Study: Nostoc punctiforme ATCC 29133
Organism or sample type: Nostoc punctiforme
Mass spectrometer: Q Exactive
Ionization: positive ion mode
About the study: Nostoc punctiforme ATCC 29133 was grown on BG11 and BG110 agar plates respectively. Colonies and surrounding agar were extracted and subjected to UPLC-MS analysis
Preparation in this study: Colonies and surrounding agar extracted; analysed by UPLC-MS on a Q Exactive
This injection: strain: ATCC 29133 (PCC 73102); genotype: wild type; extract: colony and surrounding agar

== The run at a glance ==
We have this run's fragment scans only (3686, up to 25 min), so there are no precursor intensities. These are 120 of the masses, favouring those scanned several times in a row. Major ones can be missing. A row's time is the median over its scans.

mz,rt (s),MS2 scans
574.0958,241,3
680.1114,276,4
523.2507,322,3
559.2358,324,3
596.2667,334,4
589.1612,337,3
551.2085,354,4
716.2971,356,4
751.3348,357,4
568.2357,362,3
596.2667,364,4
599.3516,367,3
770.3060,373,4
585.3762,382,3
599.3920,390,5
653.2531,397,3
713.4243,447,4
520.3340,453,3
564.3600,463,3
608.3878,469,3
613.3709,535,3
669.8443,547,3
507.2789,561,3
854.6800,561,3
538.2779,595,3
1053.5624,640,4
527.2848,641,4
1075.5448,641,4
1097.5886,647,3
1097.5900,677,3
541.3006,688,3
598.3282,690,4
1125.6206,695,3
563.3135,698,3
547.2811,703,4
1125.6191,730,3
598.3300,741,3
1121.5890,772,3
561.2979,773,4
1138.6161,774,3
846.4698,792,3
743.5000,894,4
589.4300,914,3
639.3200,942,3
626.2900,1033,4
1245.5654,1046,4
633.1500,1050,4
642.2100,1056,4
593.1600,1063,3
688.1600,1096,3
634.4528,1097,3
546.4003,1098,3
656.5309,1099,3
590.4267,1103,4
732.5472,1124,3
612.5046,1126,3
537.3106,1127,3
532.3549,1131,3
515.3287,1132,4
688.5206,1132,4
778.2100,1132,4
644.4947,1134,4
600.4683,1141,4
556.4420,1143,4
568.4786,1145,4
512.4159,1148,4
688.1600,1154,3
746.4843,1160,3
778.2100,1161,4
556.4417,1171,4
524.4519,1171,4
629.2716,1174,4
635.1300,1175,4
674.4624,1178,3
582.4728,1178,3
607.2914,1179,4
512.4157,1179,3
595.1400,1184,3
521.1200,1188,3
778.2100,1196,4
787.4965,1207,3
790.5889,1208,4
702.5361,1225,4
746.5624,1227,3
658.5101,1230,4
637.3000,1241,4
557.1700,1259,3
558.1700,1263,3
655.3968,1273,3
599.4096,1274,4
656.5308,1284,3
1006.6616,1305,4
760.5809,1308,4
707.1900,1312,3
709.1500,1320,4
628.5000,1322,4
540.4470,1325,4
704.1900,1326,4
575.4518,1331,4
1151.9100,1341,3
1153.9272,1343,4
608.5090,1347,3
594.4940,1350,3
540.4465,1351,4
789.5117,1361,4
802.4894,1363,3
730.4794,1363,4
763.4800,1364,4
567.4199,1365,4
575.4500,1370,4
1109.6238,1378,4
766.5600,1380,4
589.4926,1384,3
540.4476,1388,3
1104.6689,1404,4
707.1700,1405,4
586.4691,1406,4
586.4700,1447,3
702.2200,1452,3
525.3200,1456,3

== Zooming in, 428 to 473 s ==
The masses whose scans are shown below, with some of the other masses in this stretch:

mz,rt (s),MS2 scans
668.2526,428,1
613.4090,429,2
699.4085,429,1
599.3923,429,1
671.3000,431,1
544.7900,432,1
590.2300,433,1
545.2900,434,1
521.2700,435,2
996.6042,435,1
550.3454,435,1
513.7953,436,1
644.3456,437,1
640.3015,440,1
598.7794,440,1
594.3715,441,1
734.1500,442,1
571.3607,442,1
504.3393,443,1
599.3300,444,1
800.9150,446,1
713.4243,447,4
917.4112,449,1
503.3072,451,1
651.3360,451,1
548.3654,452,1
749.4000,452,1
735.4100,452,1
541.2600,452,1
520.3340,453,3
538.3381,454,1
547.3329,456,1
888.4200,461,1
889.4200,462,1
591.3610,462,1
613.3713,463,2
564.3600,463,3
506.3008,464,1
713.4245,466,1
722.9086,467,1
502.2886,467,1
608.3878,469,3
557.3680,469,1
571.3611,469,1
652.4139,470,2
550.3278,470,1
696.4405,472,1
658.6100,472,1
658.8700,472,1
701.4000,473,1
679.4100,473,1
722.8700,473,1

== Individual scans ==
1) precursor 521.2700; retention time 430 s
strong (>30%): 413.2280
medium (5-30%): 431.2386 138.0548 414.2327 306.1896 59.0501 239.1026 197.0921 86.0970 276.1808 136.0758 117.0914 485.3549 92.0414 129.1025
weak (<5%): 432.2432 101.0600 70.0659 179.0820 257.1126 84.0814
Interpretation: Low-mass fragments fit 86.0970 C5H12N+, 59.0501 C3H7O+. No confident formula. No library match.

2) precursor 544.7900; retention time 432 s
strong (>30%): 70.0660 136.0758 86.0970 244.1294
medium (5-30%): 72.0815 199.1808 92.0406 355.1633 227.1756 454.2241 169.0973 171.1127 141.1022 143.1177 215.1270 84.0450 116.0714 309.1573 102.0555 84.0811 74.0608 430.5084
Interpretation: Low-mass fragments fit 116.0714 C5H10NO2+, 102.0555 C4H8NO2+, 86.0970 C5H12N+, 84.0811 C5H10N+, 84.0450 C4H6NO+, 74.0608 C3H8NO+, 72.0815 C4H10N+, 70.0660 C4H8N+. Often a marker: 86.0970 (leucine or isoleucine immonium), 70.0660 (proline immonium); isomers are possible. No confident formula. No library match.

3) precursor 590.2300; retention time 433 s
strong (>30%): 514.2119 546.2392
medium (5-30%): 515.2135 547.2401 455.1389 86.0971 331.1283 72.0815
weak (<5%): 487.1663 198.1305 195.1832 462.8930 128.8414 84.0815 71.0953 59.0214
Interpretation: Low-mass fragments fit 86.0971 C5H12N+, 72.0815 C4H10N+. No confident formula. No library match.

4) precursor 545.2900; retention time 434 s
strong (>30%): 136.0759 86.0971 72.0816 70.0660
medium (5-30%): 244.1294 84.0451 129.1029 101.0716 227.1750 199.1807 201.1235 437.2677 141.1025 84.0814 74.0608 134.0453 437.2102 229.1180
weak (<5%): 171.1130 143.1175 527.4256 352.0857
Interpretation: Low-mass fragments fit 129.1029 C6H13N2O+, 101.0716 C4H9N2O+, 86.0971 C5H12N+, 84.0814 C5H10N+, 84.0451 C4H6NO+, 74.0608 C3H8NO+, 72.0816 C4H10N+, 70.0660 C4H8N+. Often a marker: 86.0971 (leucine or isoleucine immonium), 84.0451 (glutamate or glutamine fragment), 70.0660 (proline immonium); isomers are possible. No confident formula. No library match.

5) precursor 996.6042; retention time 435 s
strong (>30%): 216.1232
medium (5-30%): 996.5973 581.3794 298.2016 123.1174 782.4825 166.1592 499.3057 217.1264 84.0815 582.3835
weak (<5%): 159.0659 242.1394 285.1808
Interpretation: Low-mass fragments fit 166.1592 C11H20N+, 123.1174 C9H15+, 84.0815 C5H10N+. No confident formula. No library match.

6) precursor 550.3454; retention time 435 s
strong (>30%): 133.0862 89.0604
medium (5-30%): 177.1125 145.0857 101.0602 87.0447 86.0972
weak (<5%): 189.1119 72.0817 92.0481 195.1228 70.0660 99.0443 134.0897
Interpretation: [M+NH4]+ of C23H48O13; a weak lead is OCCOCCOCCOCC(COCCOCCO)(COCCOCCO)COCCOCCO or something close to it. (p = 0.51).
Annotated peaks:
87.0447 C4H7O2+
89.0604 C4H9O2+
101.0602 C5H9O2+
133.0862 C6H13O3+
145.0857 C7H13O3+
177.1125 C8H17O4+
195.1228 C8H19O5+

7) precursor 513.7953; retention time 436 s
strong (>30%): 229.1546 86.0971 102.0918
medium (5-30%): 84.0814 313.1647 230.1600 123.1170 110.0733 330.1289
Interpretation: Low-mass fragments fit 123.1170 C9H15+, 102.0918 C5H12NO+, 86.0971 C5H12N+, 84.0814 C5H10N+. Often a marker: 86.0971 (leucine or isoleucine immonium); isomers are possible. No confident formula. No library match.

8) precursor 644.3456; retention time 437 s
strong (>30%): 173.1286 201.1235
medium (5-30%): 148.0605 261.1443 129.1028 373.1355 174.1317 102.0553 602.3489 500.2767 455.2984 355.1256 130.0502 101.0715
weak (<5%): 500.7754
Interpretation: Tentative composition C36H46N5O6+. (p = 0.59).
Annotated peaks:
101.0715 C4H9N2O+
102.0553 C4H8NO2+
129.1028 C6H13N2O+
130.0502 C5H8NO3+
148.0605 C5H10NO4+
173.1286 C8H17N2O2+
201.1235 C9H17N2O3+
455.2984 C32H39O2+
500.2767 C27H38N3O6+

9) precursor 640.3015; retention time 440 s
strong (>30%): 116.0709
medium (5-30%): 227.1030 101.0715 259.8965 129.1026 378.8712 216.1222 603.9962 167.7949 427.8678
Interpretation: Low-mass fragments fit 116.0709 C5H10NO2+, 101.0715 C4H9N2O+. No confident formula. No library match.

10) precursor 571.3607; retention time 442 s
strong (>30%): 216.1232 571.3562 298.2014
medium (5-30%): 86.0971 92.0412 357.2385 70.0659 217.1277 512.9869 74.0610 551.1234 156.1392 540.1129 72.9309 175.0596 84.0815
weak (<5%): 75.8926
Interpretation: Low-mass fragments fit 156.1392 C9H18NO+, 86.0971 C5H12N+, 84.0815 C5H10N+, 74.0610 C3H8NO+, 70.0659 C4H8N+. Often a marker: 86.0971 (leucine or isoleucine immonium); isomers are possible. No confident formula. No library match.

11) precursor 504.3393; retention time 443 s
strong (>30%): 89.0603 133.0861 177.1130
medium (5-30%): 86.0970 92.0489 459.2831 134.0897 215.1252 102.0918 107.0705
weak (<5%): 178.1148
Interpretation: [M+NH4]+ of C22H46O11; best candidate, uncertain: CCOCCOCCOCCOCCOCCOCCOCCOCCOCCOCCO. (p = 0.61). Likely class: Organooxygen compounds.
Chance of each structure for C22H46O11 [M+NH4]+:
CCOCCOCCOCCOCCOCCOCCOCCOCCOCCOCCO, p=0.61
OCCOCCOCCOCCOCCCCOCCOCCOCCOCCOCCO, p=0.03
something else, p=0.36
Annotated peaks:
89.0603 C4H9O2+
107.0705 C4H11O3+
133.0861 C6H13O3+
177.1130 C8H17O4+
459.2831 C20H43O11+ loss of C2H7N

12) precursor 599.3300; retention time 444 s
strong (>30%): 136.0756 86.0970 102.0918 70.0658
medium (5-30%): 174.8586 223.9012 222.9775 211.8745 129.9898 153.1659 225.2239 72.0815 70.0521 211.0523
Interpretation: Low-mass fragments fit 102.0918 C5H12NO+, 86.0970 C5H12N+, 72.0815 C4H10N+, 70.0658 C4H8N+. Often a marker: 86.0970 (leucine or isoleucine immonium), 70.0658 (proline immonium); isomers are possible. No confident formula. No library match.

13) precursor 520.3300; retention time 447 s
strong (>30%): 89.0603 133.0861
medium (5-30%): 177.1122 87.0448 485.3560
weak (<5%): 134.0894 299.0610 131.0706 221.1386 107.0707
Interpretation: C22H46O12, seen as [M+NH4]+; assigned to undecaethylene glycol, OCCOCCOCCOCCOCCOCCOCCOCCOCCOCCOCCO. (p = 0.96). Likely class: Organooxygen compounds.
Chance of each structure for C22H46O12 [M+NH4]+:
undecaethylene glycol, OCCOCCOCCOCCOCCOCCOCCOCCOCCOCCOCCO, p=0.96
something else, p=0.04
Annotated peaks:
87.0448 C4H7O2+
89.0603 C4H9O2+ (*CCOCCO)
131.0706 C6H11O3+
133.0861 C6H13O3+ (*CCOCCOCCO)
177.1122 C8H17O4+ (*CCOCCOCCOCCO)
221.1386 C10H21O5+ (*CCOCCOCCOCCOCCO)

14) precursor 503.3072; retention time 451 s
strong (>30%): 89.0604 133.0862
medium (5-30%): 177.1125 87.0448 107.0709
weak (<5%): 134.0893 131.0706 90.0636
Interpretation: Elutes with scan 13, and the two masses fit one molecule, C22H46O12, as [M+NH4]+ there and [M+H]+ here. Level 2: undecaethylene glycol | C22H46O12 | [M+H]+ | OCCOCCOCCOCCOCCOCCOCCOCCOCCOCCOCCO Stereochemistry is not determined. Class: Organooxygen compounds.
Annotated peaks:
87.0448 C4H7O2+
89.0604 C4H9O2+ (*CCOCCO)
107.0709 C4H11O3+ (*OCCOCCO)
131.0706 C6H11O3+
133.0862 C6H13O3+ (*CCOCCOCCO)
177.1125 C8H17O4+ (*CCOCCOCCOCCO)

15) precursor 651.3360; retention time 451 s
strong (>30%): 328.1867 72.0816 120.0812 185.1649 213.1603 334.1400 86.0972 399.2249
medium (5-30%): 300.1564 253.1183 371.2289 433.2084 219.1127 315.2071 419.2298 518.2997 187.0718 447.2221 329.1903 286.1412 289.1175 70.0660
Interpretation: Low-mass fragments fit 120.0812 C8H10N+, 86.0972 C5H12N+, 72.0816 C4H10N+, 70.0660 C4H8N+. Often a marker: 120.0812 (phenylalanine immonium), 86.0972 (leucine or isoleucine immonium); isomers are possible. No confident formula. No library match.

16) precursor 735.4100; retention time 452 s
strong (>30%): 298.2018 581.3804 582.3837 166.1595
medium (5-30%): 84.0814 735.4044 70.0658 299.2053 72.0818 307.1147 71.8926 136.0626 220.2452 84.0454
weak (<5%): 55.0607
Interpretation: Low-mass fragments fit 166.1595 C11H20N+, 84.0814 C5H10N+, 84.0454 C4H6NO+, 72.0818 C4H10N+, 70.0658 C4H8N+. Often a marker: 84.0814 (lysine or pipecolate immonium); isomers are possible. No confident formula. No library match.

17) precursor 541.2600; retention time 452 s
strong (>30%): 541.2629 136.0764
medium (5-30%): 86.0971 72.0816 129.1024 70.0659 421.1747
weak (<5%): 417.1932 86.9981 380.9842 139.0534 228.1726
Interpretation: Low-mass fragments fit 136.0764 C8H10NO+, 86.0971 C5H12N+, 72.0816 C4H10N+, 70.0659 C4H8N+. Often a marker: 136.0764 (tyrosine immonium), 86.0971 (leucine or isoleucine immonium), 70.0659 (proline immonium); isomers are possible. No confident formula. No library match.

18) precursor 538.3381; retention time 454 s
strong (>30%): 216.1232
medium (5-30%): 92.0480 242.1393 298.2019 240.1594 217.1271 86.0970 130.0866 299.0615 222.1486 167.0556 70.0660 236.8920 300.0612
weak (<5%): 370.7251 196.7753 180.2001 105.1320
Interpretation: Tentative formulas, best first: C29H48NO8+ 0.66. If C29H48NO8+: fragment formulas: 298.2019 C16H28NO4+, 242.1393 C12H20NO4+, 240.1594 C13H22NO3+, 216.1232 C10H18NO4+, 167.0556 C5H11O6+, 130.0866 C6H12NO2+, 86.0970 C5H12N+, 70.0660 C4H8N+. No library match.

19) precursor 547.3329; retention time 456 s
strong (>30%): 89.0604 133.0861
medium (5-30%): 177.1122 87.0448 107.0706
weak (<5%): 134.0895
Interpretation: Likely dodecaethylene glycol, OCCOCCOCCOCCOCCOCCOCCOCCOCCOCCOCCOCCO (C24H50O13, [M+H]+). (p = 0.84). Likely class: Organooxygen compounds.
Chance of each structure for C24H50O13 [M+H]+:
dodecaethylene glycol, OCCOCCOCCOCCOCCOCCOCCOCCOCCOCCOCCOCCO, p=0.84
something else, p=0.16
Annotated peaks:
87.0448 C4H7O2+
89.0604 C4H9O2+ (*CCOCCO)
107.0706 C4H11O3+ (*OCCOCCO)
133.0861 C6H13O3+ (*CCOCCOCCO)
177.1122 C8H17O4+ (*CCOCCOCCOCCO)

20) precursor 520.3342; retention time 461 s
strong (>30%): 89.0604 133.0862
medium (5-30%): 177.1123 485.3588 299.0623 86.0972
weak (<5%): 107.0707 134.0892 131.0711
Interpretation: Ion formula C22H50NO12+; adduct and structure open. (p = 0.98). Likely class: Organooxygen compounds.
Annotated peaks:
89.0604 C4H9O2+
133.0862 C6H13O3+
177.1123 C8H17O4+

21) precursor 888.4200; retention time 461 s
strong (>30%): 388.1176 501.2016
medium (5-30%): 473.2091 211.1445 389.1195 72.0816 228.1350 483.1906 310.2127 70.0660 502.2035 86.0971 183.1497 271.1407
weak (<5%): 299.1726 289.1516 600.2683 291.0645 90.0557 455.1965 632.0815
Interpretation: Low-mass fragments fit 86.0971 C5H12N+, 72.0816 C4H10N+, 70.0660 C4H8N+. No confident formula. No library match.

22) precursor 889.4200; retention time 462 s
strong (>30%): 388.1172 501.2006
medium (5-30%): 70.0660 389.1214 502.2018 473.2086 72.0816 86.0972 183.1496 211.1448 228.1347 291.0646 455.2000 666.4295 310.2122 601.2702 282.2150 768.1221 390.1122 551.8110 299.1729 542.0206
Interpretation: Low-mass fragments fit 86.0972 C5H12N+, 72.0816 C4H10N+, 70.0660 C4H8N+. Often a marker: 86.0972 (leucine or isoleucine immonium), 70.0660 (proline immonium); isomers are possible. No confident formula. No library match.

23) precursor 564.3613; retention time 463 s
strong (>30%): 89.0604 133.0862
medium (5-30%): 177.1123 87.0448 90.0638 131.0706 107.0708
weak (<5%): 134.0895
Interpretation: Tentative: dodecaethylene glycol (C24H50O13, [M+NH4]+), OCCOCCOCCOCCOCCOCCOCCOCCOCCOCCOCCOCCO, or a close isomer. Compound class: Organooxygen compounds.
Annotated peaks:
87.0448 C4H7O2+
89.0604 C4H9O2+
131.0706 C6H11O3+
133.0862 C6H13O3+
177.1123 C8H17O4+

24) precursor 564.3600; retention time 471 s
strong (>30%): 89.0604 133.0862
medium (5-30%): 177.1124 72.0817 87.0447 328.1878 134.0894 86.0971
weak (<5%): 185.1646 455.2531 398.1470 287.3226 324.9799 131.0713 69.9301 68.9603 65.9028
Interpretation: Ion formula C24H54NO13+; adduct and structure open. (p = 1.00). Likely class: Organooxygen compounds.
Annotated peaks:
87.0447 C4H7O2+
89.0604 C4H9O2+
133.0862 C6H13O3+
177.1124 C8H17O4+

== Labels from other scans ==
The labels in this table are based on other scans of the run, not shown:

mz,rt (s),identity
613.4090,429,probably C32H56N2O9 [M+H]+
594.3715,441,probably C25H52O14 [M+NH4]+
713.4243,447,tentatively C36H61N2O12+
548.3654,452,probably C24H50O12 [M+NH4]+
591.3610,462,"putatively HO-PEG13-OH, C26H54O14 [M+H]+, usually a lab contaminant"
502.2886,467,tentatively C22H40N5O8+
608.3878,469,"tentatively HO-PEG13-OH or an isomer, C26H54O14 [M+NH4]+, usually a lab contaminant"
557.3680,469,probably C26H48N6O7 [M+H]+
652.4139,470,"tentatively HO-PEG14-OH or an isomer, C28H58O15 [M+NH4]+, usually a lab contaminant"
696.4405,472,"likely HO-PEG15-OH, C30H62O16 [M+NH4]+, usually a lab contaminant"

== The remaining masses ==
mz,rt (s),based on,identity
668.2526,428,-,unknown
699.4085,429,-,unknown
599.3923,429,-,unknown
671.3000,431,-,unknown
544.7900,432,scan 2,unknown
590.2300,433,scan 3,unknown
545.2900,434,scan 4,unknown
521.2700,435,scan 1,unknown
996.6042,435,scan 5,unknown
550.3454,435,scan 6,"tentatively OCCOCCOCCOCC(COCCOCCO)(COCCOCCO)COCCOCCO or an isomer, C23H48O13 [M+NH4]+, usually a lab contaminant"
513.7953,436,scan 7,unknown
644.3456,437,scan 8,tentatively C36H46N5O6+
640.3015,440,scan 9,unknown
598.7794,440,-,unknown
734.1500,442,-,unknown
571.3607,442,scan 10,unknown
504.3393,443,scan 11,"tentatively CCOCCOCCOCCOCCOCCOCCOCCOCCOCCOCCO, C22H46O11 [M+NH4]+, usually a lab contaminant"
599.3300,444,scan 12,unknown
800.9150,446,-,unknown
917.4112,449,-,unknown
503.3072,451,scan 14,"putatively undecaethylene glycol, C22H46O12 [M+H]+, usually a lab contaminant"
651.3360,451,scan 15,unknown
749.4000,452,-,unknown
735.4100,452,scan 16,unknown
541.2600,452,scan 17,unknown
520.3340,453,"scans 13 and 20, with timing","probably [M+NH4]+ of the molecule that gives 503.3072 (putatively undecaethylene glycol), usually a lab contaminant"
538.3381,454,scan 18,unknown
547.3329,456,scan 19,"likely dodecaethylene glycol, C24H50O13 [M+H]+, usually a lab contaminant"
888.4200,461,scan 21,unknown
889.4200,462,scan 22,unknown
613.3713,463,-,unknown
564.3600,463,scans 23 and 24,"tentatively dodecaethylene glycol or an isomer, C24H50O13 [M+NH4]+, usually a lab contaminant"
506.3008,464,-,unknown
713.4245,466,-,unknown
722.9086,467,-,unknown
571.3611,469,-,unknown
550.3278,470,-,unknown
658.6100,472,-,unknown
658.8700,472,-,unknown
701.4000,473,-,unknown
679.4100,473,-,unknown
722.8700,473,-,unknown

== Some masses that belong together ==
- At 451 s, 2 masses probably come from one molecule, putatively undecaethylene glycol (C22H46O12), usually a lab contaminant: 503.3072 [M+H]+ and 520.3340 [M+NH4]+.